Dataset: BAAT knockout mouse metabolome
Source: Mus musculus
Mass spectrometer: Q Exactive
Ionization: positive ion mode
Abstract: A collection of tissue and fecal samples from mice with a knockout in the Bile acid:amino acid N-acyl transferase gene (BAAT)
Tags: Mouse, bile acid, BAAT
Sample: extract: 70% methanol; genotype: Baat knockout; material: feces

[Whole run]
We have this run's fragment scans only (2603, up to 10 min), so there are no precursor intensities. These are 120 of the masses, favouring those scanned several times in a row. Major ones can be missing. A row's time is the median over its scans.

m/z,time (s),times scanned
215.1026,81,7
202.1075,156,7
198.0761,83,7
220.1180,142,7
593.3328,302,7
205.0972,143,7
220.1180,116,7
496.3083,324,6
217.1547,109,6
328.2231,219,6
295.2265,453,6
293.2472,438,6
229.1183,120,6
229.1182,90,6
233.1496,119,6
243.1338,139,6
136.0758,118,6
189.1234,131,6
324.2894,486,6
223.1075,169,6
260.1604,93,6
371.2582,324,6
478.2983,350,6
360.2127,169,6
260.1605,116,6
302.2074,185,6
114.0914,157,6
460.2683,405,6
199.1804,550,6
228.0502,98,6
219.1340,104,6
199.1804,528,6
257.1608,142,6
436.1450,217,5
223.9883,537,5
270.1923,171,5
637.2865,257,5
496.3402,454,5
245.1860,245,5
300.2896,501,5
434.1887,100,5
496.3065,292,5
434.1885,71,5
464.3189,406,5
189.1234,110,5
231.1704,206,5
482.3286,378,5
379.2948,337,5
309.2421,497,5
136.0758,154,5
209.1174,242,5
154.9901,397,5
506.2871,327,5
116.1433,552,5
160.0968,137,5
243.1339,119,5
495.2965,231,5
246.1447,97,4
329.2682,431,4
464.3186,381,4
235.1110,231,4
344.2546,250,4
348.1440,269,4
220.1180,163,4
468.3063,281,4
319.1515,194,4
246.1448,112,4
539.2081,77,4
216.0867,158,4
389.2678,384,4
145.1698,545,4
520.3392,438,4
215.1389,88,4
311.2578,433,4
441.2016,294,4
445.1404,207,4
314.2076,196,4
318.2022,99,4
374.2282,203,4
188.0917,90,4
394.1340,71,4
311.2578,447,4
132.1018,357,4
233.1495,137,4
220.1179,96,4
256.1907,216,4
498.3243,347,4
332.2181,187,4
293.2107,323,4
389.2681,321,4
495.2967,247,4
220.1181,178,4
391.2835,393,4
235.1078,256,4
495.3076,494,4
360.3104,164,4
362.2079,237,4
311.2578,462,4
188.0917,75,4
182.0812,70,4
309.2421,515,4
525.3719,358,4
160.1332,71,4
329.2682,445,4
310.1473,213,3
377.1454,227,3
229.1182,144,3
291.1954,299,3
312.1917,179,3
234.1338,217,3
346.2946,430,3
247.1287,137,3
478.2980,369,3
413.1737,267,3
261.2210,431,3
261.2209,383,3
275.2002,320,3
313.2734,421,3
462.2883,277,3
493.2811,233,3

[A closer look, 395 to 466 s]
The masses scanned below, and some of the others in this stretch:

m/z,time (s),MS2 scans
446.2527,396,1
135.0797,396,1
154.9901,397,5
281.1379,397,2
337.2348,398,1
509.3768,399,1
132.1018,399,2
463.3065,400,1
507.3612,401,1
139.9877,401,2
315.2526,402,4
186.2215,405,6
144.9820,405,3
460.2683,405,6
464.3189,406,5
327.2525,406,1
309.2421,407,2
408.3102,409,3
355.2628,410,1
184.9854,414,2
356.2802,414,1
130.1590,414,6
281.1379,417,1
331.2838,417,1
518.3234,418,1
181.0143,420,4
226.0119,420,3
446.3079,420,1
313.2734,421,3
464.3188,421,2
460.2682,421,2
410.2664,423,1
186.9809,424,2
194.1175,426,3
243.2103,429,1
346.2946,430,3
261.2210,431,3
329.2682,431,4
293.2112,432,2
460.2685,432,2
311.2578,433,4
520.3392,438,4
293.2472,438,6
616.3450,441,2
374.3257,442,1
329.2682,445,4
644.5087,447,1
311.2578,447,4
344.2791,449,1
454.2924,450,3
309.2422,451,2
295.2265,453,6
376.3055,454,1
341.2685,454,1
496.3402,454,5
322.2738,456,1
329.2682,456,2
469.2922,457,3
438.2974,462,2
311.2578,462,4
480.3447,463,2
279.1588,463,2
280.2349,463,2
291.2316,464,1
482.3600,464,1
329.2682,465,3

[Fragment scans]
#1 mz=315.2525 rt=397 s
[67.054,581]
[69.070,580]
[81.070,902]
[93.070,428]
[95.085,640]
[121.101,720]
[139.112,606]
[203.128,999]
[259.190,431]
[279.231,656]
A weak lead: FA 18:1;O2, C18H34O4, [M+H]+. (p = 0.55).
Assigned peaks:
279.231 C18H31O2+ loss of 2 H2O
259.190 C14H27O4+ loss of C4H8
203.128 C10H19O4+ loss of C8H16
139.112 C9H15O+ loss of C9H20O3
121.101 C9H13+
95.085 C7H11+
93.070 C7H9+
81.070 C6H9+
69.070 C5H9+
67.054 C5H7+

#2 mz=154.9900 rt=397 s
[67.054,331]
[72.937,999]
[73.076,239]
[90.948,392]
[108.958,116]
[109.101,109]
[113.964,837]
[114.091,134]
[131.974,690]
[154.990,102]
Reads as iron adduct ion (FeC4H7N2O+). (p = 0.95)

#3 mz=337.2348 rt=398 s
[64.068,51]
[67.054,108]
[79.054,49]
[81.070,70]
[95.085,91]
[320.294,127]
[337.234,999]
Ion formula C18H34NaO4+; adduct and structure open. (p = 0.98). Likely class: Fatty Acyls. This ion alone may not settle the call.
Assigned peaks:
337.234 C18H34NaO4+ (precursor)
95.085 C7H11+
81.070 C6H9+
79.054 C6H7+
67.054 C5H7+

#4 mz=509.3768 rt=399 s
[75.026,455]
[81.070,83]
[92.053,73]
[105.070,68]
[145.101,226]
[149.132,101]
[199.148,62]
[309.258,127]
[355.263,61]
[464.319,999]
Tentative composition C29H53N2O3S+. This ion alone may not settle the call. (p = 0.59).
Assigned peaks:
464.319 C27H46NO3S+ loss of C2H7N
199.148 C15H19+
149.132 C11H17+
145.101 C11H13+
105.070 C8H9+
92.053 C3H10NS+
81.070 C6H9+
75.026 C3H7S+

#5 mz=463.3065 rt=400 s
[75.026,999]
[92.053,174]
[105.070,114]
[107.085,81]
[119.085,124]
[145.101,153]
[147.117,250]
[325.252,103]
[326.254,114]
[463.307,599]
Likely formula C27H43NO3S ([M+H]+, ion C27H44NO3S+). What was isolated is the M+1 isotope of that ion. (p = 0.78)

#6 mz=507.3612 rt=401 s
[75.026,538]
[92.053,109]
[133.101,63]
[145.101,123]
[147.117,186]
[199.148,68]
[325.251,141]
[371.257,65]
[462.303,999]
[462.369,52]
Tentative composition C29H51N2O3S+. (p = 0.70).
Assigned peaks:
462.303 C27H44NO3S+ loss of C2H7N
371.257 C24H35O3+
325.251 C23H33O+
199.148 C15H19+
147.117 C11H15+
145.101 C11H13+
133.101 C10H13+
92.053 C3H10NS+
75.026 C3H7S+

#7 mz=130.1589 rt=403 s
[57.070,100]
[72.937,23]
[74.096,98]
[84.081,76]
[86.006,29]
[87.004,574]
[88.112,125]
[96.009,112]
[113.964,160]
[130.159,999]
Ion formula C8H20N+; adduct and structure open. May be an in-source fragment.

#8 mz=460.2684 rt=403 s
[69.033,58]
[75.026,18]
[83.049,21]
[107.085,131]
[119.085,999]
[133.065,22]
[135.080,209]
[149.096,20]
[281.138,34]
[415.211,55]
Tentative composition C26H38NO6+. This scan alone may not settle the call. (p = 0.69).
Assigned peaks:
415.211 C24H31O6+ loss of C2H7N
135.080 C9H11O+
119.085 C9H11+
107.085 C8H11+
69.033 C4H5O+

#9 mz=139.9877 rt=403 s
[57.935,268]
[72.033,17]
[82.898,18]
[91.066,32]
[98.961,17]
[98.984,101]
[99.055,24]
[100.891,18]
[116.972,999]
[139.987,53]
Reads as inorganic or metal-containing ion. This scan alone may not settle the call. (p = 0.78)

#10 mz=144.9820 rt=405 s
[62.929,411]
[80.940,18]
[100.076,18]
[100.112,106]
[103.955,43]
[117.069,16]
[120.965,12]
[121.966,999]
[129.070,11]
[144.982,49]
Reads as inorganic or metal-containing ion. This scan alone may not settle the call. (p = 0.78)

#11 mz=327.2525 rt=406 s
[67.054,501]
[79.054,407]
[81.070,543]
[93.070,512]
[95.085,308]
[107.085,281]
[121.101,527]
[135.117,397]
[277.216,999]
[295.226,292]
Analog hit: FA 18:1;O2 | [M+H]+ | delta +12.0000 | +C. Likely C19H34O4, observed as [M+H]+. The formula is firmer than the structure.
Assigned peaks:
135.117 C10H15+ loss of C9H20O4
121.101 C9H13+
107.085 C8H11+
95.085 C7H11+
93.070 C7H9+
81.070 C6H9+
79.054 C6H7+
67.054 C5H7+

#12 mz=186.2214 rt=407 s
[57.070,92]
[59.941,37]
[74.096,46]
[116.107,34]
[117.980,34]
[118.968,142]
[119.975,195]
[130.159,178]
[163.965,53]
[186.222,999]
Ion formula C12H28N+; adduct and structure open.

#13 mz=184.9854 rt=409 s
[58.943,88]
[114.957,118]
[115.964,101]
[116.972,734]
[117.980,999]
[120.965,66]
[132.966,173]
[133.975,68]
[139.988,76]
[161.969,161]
Reads as inorganic or metal-containing ion. (p = 0.80)

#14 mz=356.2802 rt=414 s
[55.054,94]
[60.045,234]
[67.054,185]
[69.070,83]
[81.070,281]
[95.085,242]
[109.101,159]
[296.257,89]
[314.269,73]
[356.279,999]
Likely formula C20H37NO4 ([M+H]+, ion C20H38NO4+). (p = 0.76).
Assigned peaks:
356.279 C20H38NO4+ (precursor)
314.269 C18H36NO3+ loss of C2H2O
296.257 C18H34NO2+ loss of C2H4O2
109.101 C8H13+
95.085 C7H11+
81.070 C6H9+
69.070 C5H9+
67.054 C5H7+
60.045 C2H6NO+
55.054 C4H7+

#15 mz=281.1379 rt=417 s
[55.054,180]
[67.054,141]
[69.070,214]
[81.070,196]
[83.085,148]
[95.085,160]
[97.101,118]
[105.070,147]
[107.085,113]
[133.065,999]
Likely formula C15H20O5 ([M+H]+, ion C15H21O5+). (p = 0.82).
Assigned peaks:
133.065 C9H9O+ loss of C6H12O4
107.085 C8H11+ loss of C7H10O5
105.070 C8H9+ loss of C7H12O5
97.101 C7H13+ loss of C8H8O5
95.085 C7H11+ loss of C8H10O5
83.085 C6H11+ loss of C9H10O5
81.070 C6H9+
69.070 C5H9+
67.054 C5H7+
55.054 C4H7+

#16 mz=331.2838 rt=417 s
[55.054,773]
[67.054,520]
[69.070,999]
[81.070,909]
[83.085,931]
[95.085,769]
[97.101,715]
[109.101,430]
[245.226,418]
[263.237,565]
Likely formula C19H38O4 ([M+H]+, ion C19H39O4+). (p = 1.00).
Structure candidates for C19H38O4 [M+H]+, most likely first:
methyl 9,18-dihydroxyoctadecanoate, COC(=O)CCCCCCCC(O)CCCCCCCCCO (18%)
methyl 10,18-dihydroxyoctadecanoate, COC(=O)CCCCCCCCC(O)CCCCCCCCO (16%)
methyl 9,10-dihydroxyoctadecanoate, CCCCCCCCC(O)C(O)CCCCCCCC(=O)OC (4%)
not listed (62%)
Assigned peaks:
263.237 C18H31O+
245.226 C18H29+
109.101 C8H13+
97.101 C7H13+
95.085 C7H11+
83.085 C6H11+
81.070 C6H9+
69.070 C5H9+
67.054 C5H7+
55.054 C4H7+

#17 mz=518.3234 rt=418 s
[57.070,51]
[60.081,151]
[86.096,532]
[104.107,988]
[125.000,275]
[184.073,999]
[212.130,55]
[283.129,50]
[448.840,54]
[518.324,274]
Tentative composition C24H50NNaO7P+. This ion alone may not settle the call. (p = 0.83).
Assigned peaks:
518.324 C24H50NNaO7P+ (precursor)
104.107 C5H14NO+
86.096 C5H12N+
60.081 C3H10N+
57.070 C4H9+

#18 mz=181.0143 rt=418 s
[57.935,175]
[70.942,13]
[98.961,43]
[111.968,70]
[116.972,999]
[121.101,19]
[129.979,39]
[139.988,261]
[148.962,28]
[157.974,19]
Reads as inorganic or metal-containing ion. (p = 0.80)

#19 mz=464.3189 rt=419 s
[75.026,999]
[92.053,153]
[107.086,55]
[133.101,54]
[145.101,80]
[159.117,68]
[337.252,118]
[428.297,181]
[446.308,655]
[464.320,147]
Tentatively CSCCNC(=O)CCC(C)C1CCC2C3C(O)CC4CC(O)CCC4(C)C3CC(O)C12C (C27H47NO4S, [M+H-H2O]+). (p = 0.59). Likely class: Steroids and steroid derivatives.
Structure candidates for C27H47NO4S [M+H-H2O]+, most likely first:
CSCCNC(=O)CCC(C)C1CCC2C3C(O)CC4CC(O)CCC4(C)C3CC(O)C12C (59%)
CSCCNC(=O)CCC(C)C1CCC2C3C(O)C(O)C4CC(O)CCC4(C)C3CCC12C (9%)
not listed (32%)
Assigned peaks:
464.320 C27H46NO3S+ (precursor)
446.308 C27H44NO2S+ loss of H2O
428.297 C27H42NOS+ loss of 2 H2O
337.252 C24H33O+
159.117 C12H15+
145.101 C11H13+
133.101 C10H13+
107.086 C8H11+
92.053 C3H10NS+
75.026 C3H7S+

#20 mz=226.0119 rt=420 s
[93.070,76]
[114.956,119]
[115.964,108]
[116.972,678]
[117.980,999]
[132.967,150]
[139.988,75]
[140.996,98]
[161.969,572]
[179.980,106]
Reads as inorganic or metal-containing ion. (p = 0.80)

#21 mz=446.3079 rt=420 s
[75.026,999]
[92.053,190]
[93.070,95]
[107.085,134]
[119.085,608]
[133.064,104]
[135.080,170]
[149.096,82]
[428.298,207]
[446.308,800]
Comes out with scan 19, and together they fit one molecule, C27H47NO4S, as [M+H-H2O]+ there and [M+H-2H2O]+ here. Tentatively CSCCNC(=O)CCC(C)C1CCC2C3C(O)CC4CC(O)CCC4(C)C3CC(O)C12C (C27H47NO4S, [M+H-2H2O]+). (p = 0.68).
Structure candidates for C27H47NO4S [M+H-2H2O]+, most likely first:
CSCCNC(=O)CCC(C)C1CCC2C3C(O)CC4CC(O)CCC4(C)C3CC(O)C12C (68%)
not listed (32%)
Assigned peaks:
446.308 C27H44NO2S+ (precursor)
428.298 C27H42NOS+ loss of H2O
149.096 C10H13O+
135.080 C9H11O+
133.064 C9H9O+
119.085 C9H11+
107.085 C8H11+
93.070 C7H9+
92.053 C3H10NS+
75.026 C3H7S+

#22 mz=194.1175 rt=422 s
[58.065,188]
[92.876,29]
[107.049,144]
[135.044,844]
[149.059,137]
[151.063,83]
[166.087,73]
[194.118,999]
Tentatively (4-carboxyphenyl)methyl-trimethylazanium, C[N+](C)(C)Cc1ccc(C(=O)O)cc1 (C11H16NO2, [M]+). (p = 0.56).
Structure candidates for C11H16NO2 [M]+, most likely first:
(4-carboxyphenyl)methyl-trimethylazanium, C[N+](C)(C)Cc1ccc(C(=O)O)cc1 (56%)
(3-carboxyphenyl)methyl-trimethylazanium, C[N+](C)(C)Cc1cccc(C(=O)O)c1 (6%)
not listed (38%)
Assigned peaks:
194.118 C11H16NO2+ (precursor)
166.087 C9H12NO2+ loss of C2H4
149.059 C9H9O2+ loss of C2H7N
135.044 C8H7O2+ loss of C3H9N
107.049 C7H7O+ loss of C4H9NO
58.065 C3H8N+ loss of C8H8O2

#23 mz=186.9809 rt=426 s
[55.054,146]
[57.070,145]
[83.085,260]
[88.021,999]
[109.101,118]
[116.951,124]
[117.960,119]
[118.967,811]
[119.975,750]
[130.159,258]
Reads as inorganic or metal-containing ion. (p = 0.80)

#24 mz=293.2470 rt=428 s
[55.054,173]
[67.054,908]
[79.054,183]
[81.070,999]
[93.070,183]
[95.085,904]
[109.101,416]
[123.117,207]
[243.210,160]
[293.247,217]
A weak lead: FA 18:3 methyl ester, C19H32O2, [M+H]+. (p = 0.59).
Assigned peaks:
293.247 C19H33O2+ (precursor)
243.210 C18H27+
123.117 C9H15+ loss of C10H18O2
109.101 C8H13+ loss of C11H20O2
95.085 C7H11+ loss of C12H22O2
93.070 C7H9+
81.070 C6H9+
79.054 C6H7+
67.054 C5H7+
55.054 C4H7+

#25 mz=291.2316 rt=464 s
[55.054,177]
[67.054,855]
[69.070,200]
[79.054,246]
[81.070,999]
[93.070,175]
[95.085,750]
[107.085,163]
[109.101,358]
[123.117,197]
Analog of FA 18:3 methyl ester; mass difference -2.0157, -H2. So [M+H]+ of C19H30O2. Reads as two fewer hydrogens (one more ring or double bond). Treat the relationship as a lead only.
Assigned peaks:
123.117 C9H15+ loss of C10H16O2
109.101 C8H13+ loss of C11H18O2
107.085 C8H11+ loss of C11H20O2
95.085 C7H11+ loss of C12H20O2
93.070 C7H9+ loss of C12H22O2
81.070 C6H9+
79.054 C6H7+
69.070 C5H9+
67.054 C5H7+
55.054 C4H7+

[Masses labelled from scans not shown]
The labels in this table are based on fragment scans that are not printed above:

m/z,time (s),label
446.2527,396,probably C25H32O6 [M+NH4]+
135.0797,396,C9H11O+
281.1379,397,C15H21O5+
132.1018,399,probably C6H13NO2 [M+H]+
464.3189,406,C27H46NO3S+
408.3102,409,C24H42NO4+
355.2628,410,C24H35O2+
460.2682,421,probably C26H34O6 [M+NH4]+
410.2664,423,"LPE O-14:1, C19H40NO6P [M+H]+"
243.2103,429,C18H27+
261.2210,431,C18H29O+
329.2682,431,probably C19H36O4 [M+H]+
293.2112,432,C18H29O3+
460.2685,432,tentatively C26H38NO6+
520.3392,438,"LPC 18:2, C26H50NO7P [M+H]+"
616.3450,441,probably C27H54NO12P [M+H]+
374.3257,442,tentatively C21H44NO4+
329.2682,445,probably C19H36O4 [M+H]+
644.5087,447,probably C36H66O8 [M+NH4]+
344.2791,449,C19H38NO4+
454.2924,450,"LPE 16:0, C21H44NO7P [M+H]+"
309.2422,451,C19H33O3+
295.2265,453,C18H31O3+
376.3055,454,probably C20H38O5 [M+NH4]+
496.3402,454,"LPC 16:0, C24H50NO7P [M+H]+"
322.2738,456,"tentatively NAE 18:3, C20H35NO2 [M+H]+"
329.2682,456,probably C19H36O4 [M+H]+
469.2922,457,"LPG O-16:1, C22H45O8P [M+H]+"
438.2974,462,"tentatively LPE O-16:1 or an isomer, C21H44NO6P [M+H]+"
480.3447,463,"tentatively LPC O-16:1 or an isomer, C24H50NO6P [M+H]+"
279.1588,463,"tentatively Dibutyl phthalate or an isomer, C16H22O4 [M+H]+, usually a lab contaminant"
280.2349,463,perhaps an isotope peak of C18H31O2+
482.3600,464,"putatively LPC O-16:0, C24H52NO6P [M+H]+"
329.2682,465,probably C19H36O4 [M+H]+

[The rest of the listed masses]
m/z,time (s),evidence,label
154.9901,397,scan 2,probably an iron adduct ion
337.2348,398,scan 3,probably C18H34NaO4+
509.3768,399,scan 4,tentatively C29H53N2O3S+
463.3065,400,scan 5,perhaps an isotope peak of C27H44NO3S+
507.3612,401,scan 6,tentatively C29H51N2O3S+
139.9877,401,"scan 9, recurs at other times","probably an inorganic or metal-containing ion (perhaps background, or a peak's tail)"
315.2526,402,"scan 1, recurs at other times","tentatively FA 18:1;O2, C18H34O4 [M+H]+ (perhaps background, or a peak's tail)"
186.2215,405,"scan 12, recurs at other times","probably C12H28N+ (perhaps background, or a peak's tail)"
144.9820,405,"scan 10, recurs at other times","probably an inorganic or metal-containing ion (perhaps background, or a peak's tail)"
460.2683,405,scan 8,tentatively C26H38NO6+
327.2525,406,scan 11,probably C19H34O4 [M+H]+
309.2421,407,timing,probably [M+H-H2O]+ of the molecule that gives 327.2525 (C19H34O4)
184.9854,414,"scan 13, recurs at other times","probably an inorganic or metal-containing ion (perhaps background, or a peak's tail)"
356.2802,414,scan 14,probably C20H37NO4 [M+H]+
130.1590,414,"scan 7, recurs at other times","probably C8H20N+ (perhaps background, or a peak's tail)"
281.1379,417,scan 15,probably C15H20O5 [M+H]+
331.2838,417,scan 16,probably C19H38O4 [M+H]+
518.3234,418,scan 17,tentatively C24H50NNaO7P+
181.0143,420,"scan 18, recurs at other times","probably an inorganic or metal-containing ion (perhaps background, or a peak's tail)"
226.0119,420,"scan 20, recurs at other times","probably an inorganic or metal-containing ion (perhaps background, or a peak's tail)"
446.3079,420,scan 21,"tentatively CSCCNC(=O)CCC(C)C1CCC2C3C(O)CC4CC(O)CCC4(C)C3CC(O)C12C, C27H47NO4S [M+H-2H2O]+"
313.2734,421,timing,probably [M+H-H2O]+ of the molecule that gives 331.2838 (C19H38O4)
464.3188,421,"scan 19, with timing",probably [M+H-H2O]+ of the molecule that gives 446.3079 (C27H47NO4S)
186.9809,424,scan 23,probably an inorganic or metal-containing ion
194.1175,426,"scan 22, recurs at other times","tentatively (4-carboxyphenyl)methyl-trimethylazanium, C11H16NO2 [M]+, usually a lab contaminant (perhaps background, or a peak's tail)"
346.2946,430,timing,probably [M+NH4]+ of the molecule that gives 329.2682 (C19H36O4)
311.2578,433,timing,probably [M+H-H2O]+ of the molecule that gives 329.2682 (C19H36O4)
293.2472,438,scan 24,"tentatively FA 18:3 methyl ester, C19H32O2 [M+H]+"
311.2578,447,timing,probably [M+H-H2O]+ of the molecule that gives 329.2682 (C19H36O4)
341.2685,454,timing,probably [M+H-H2O]+ of the molecule that gives 376.3055 (C20H38O5)
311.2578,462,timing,probably [M+H-H2O]+ of the molecule that gives 329.2682 (C19H36O4)
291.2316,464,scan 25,probably C19H30O2 [M+H]+

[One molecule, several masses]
- At 406 s, 2 masses probably come from one molecule, C19H34O4: 327.2525 [M+H]+ and 309.2421 [M+H-H2O]+.
- At 417 s, 2 masses probably come from one molecule, C19H38O4: 331.2838 [M+H]+ and 313.2734 [M+H-H2O]+.
- At 420 s, 2 masses probably come from one molecule, tentatively CSCCNC(=O)CCC(C)C1CCC2C3C(O)CC4CC(O)CCC4(C)C3CC(O)C12C (C27H47NO4S): 446.3079 [M+H-2H2O]+ and 464.3188 [M+H-H2O]+.
- At 431 s, 3 masses probably come from one molecule, C19H36O4: 329.2682 [M+H]+, 346.2946 [M+NH4]+ and 311.2578 [M+H-H2O]+.
- At 445 s, 2 masses probably come from one molecule, C19H36O4: 329.2682 [M+H]+ and 311.2578 [M+H-H2O]+.
- At 454 s, 2 masses probably come from one molecule, C20H38O5: 376.3055 [M+NH4]+ and 341.2685 [M+H-H2O]+.
- At 465 s, 2 masses probably come from one molecule, C19H36O4: 329.2682 [M+H]+ and 311.2578 [M+H-H2O]+.